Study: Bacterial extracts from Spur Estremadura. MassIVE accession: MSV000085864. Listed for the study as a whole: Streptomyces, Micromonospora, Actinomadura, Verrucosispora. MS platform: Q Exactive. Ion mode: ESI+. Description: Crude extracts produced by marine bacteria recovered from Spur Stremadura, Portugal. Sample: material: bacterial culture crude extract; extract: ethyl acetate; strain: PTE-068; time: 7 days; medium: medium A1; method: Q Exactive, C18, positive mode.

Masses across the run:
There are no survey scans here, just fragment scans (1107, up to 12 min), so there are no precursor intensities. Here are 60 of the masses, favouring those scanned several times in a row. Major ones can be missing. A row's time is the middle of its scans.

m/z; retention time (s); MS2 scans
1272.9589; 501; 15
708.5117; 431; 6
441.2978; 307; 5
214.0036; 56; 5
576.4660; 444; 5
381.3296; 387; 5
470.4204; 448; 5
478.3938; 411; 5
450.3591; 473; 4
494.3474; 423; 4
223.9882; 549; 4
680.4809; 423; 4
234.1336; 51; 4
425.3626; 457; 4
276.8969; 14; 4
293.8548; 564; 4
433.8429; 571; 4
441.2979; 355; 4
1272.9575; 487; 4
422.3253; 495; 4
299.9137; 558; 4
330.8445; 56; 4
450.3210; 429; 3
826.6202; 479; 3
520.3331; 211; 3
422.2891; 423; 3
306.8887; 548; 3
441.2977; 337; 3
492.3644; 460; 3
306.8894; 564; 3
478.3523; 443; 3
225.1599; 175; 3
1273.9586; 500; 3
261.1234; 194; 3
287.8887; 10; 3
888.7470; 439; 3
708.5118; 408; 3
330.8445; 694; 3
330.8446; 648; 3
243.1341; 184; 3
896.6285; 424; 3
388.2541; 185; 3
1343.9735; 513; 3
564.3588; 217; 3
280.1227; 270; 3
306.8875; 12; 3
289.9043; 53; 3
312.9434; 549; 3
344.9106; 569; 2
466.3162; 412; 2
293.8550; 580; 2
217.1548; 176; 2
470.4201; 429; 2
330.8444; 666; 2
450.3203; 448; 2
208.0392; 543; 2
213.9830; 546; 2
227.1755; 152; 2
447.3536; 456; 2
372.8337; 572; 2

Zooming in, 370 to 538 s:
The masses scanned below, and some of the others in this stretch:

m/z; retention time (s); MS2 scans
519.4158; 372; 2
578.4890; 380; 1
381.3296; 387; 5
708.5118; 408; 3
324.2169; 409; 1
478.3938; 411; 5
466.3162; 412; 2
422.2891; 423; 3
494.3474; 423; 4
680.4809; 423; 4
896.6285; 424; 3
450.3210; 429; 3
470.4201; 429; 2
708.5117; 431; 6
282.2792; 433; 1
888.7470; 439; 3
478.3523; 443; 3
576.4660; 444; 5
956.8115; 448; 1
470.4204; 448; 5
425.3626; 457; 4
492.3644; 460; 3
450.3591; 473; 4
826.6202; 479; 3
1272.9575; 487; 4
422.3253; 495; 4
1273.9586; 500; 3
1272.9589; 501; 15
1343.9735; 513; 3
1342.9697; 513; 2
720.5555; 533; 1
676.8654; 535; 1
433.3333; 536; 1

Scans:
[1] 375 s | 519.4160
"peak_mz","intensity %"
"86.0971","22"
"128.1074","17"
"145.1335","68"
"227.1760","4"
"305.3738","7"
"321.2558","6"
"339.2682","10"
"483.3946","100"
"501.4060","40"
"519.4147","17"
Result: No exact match. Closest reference: a known compound, CC(CCC(=O)N1CCNCC1)C1CCC2C3C(O)CC4CC(O)CCC4(C)C3CCC12C ([M+H]+ 461.3738), shifted by +58.0419 (+C3H6O). So [M+H]+ of C31H54N2O4. The scaffold is a hypothesis.
Fragment ions: 128.1074 = C7H14NO+ | 145.1335 = C7H17N2O+ | 227.1760 = C12H23N2O2+ | 483.3946 = C31H51N2O2+ (2 H2O lost) | 501.4060 = C31H53N2O3+ (H2O lost) | 519.4147 = C31H55N2O4+ (precursor)

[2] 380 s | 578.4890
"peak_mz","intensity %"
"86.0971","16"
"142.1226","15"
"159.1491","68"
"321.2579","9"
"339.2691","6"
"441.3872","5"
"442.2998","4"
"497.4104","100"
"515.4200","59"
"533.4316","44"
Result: Tentative composition C34H64N3O4+. Estimated probability 0.77.
Fragment ions: 86.0971 = C5H12N+ | 142.1226 = C8H16NO+ | 159.1491 = C8H19N2O+ | 497.4104 = C32H53N2O2+ | 515.4200 = C32H55N2O3+ | 533.4316 = C32H57N2O4+ (C2H7N lost)

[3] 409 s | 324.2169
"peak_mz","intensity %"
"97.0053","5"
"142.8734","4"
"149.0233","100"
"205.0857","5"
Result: The ion is C18H30NO4+. Estimated probability 1.00.
Fragment ions: 149.0233 = C8H5O3+
Candidates for C18H26O4 [M+NH4]+, with the chance of each: Dipentyl phthalate, CCCCCOC(=O)c1ccccc1C(=O)OCCCCC: 0.11 | none of these: 0.89

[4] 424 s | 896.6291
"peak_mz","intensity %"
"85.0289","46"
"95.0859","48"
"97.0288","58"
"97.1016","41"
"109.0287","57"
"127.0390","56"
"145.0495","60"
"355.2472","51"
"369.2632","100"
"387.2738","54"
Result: Likely formula C46H86O15 ([M+NH4]+, ion C46H90NO15+). Estimated probability 0.86.
Fragment ions: 85.0289 = C4H5O2+ | 95.0859 = C7H11+ | 97.0288 = C5H5O2+ | 97.1016 = C7H13+ | 109.0287 = C6H5O2+ | 127.0390 = C6H7O3+ | 145.0495 = C6H9O4+ | 355.2472 = C20H35O5+ | 369.2632 = C21H37O5+ | 387.2738 = C21H39O6+

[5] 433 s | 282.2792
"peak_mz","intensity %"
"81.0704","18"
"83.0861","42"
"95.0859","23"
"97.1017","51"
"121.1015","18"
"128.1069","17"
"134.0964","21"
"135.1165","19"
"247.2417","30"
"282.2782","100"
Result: The ion is C18H36NO+. Possibly formed in the source. Estimated probability 1.00.
Fragment ions: 81.0704 = C6H9+ | 83.0861 = C6H11+ (C12H25NO lost) | 95.0859 = C7H11+ (C11H25NO lost) | 97.1017 = C7H13+ (C11H23NO lost) | 121.1015 = C9H13+ | 128.1069 = C7H14NO+ (C11H22 lost) | 135.1165 = C10H15+ | 247.2417 = C18H31+ (H2O + NH3 lost) | 282.2782 = C18H36NO+ (precursor)

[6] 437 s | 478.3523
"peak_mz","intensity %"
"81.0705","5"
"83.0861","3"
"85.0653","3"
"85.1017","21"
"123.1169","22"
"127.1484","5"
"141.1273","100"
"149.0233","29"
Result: Tentative composition C28H48NO5+. Estimated probability 0.81.
Fragment ions: 81.0705 = C6H9+ | 85.1017 = C6H13+ | 123.1169 = C9H15+ | 127.1484 = C9H19+ | 141.1273 = C9H17O+ | 149.0233 = C8H5O3+

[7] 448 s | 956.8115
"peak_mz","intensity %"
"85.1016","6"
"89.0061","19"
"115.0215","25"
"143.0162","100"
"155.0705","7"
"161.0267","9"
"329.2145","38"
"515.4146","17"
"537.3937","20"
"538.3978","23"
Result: By mass alone: 155.0705 C8H11O3+, 85.1016 C6H13+.

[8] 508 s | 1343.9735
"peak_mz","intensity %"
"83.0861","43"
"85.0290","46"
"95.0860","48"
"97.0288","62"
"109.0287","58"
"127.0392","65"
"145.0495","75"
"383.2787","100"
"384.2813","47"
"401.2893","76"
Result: By mass alone: 127.0392 C6H7O3+, 109.0287 C6H5O2+, 97.0288 C5H5O2+, 95.0860 C7H11+, 85.0290 C4H5O2+, 83.0861 C6H11+.

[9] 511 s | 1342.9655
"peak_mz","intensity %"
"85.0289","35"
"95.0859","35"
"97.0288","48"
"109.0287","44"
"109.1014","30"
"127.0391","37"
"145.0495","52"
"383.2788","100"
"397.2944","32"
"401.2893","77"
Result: By mass alone: 127.0391 C6H7O3+, 109.1014 C8H13+, 109.0287 C6H5O2+, 97.0288 C5H5O2+, 95.0859 C7H11+, 85.0289 C4H5O2+.

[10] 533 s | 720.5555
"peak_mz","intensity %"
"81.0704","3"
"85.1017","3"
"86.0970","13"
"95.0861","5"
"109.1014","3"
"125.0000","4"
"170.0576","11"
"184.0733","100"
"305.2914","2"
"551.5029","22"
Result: PC 31:0, C39H78NO8P, [M+H]+; phosphatidylcholine by its class-specific fragments.
Fragment ions: 86.0970 = C5H12N+ | 95.0861 = C7H11+ | 170.0576 = C4H13NO4P+ | 184.0733 = C5H15NO4P+ | 551.5029 = C35H67O4+ (C4H12NO4P lost)

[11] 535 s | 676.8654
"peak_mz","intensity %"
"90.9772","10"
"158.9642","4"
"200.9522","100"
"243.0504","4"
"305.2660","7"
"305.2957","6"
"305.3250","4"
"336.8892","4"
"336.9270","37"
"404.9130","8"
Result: Reads as inorganic or metal-containing ion. Estimated probability 0.80.

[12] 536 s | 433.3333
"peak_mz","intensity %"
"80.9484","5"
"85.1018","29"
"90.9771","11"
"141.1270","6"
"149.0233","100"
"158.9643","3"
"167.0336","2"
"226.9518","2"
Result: Likely formula C27H44O4 ([M+H]+, ion C27H45O4+). Estimated probability 0.97.
Fragment ions: 85.1018 = C6H13+ | 141.1270 = C9H17O+ | 149.0233 = C8H5O3+

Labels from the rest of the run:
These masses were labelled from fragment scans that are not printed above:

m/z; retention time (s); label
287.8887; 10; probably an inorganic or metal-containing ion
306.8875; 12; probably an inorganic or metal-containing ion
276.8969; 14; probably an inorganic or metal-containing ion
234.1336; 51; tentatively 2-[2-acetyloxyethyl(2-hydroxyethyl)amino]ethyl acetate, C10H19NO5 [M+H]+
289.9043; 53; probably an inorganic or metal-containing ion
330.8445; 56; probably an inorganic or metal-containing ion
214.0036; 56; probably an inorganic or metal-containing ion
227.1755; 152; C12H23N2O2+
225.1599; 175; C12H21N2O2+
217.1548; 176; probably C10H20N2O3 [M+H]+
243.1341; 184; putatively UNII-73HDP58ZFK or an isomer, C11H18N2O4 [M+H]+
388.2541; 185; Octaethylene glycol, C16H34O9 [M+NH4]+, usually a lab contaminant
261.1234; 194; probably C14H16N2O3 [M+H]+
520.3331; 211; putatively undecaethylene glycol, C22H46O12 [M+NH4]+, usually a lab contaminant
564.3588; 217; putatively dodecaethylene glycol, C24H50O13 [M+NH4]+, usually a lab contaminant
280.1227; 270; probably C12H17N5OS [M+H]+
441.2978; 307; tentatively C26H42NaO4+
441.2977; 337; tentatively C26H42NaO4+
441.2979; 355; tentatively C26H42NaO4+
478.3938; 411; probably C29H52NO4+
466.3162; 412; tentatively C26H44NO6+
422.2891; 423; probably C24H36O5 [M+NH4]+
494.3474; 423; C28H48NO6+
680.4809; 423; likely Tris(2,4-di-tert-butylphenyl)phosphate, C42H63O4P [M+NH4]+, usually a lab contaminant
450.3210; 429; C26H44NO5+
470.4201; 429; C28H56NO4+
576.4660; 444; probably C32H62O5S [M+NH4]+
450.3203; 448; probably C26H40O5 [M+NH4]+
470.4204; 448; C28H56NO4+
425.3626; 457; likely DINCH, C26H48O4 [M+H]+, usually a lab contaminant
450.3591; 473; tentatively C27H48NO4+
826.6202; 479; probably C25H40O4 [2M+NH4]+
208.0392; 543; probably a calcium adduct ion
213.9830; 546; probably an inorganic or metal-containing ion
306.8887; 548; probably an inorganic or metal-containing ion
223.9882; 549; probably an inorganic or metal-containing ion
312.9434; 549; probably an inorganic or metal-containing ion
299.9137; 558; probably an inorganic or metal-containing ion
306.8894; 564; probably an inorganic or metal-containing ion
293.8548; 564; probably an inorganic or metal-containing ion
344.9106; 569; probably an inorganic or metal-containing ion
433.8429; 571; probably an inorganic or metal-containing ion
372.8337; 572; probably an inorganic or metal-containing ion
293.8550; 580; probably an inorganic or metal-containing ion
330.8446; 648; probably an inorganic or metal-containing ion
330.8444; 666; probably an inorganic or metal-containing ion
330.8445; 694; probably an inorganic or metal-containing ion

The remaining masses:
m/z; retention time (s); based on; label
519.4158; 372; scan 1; probably C31H54N2O4 [M+H]+
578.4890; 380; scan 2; tentatively C34H64N3O4+
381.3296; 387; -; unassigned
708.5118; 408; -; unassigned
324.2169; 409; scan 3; C18H30NO4+
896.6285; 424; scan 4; probably C46H86O15 [M+NH4]+
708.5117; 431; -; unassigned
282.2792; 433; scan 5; C18H36NO+
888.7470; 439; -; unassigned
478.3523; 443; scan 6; tentatively C28H48NO5+
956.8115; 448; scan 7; unassigned
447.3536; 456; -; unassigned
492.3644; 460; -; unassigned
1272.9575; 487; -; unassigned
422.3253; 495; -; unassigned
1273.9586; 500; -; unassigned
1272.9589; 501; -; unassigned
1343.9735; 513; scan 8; unassigned
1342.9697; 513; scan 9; unassigned
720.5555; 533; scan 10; PC 31:0, C39H78NO8P [M+H]+
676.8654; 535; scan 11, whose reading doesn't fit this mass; unassigned
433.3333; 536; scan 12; probably C27H44O4 [M+H]+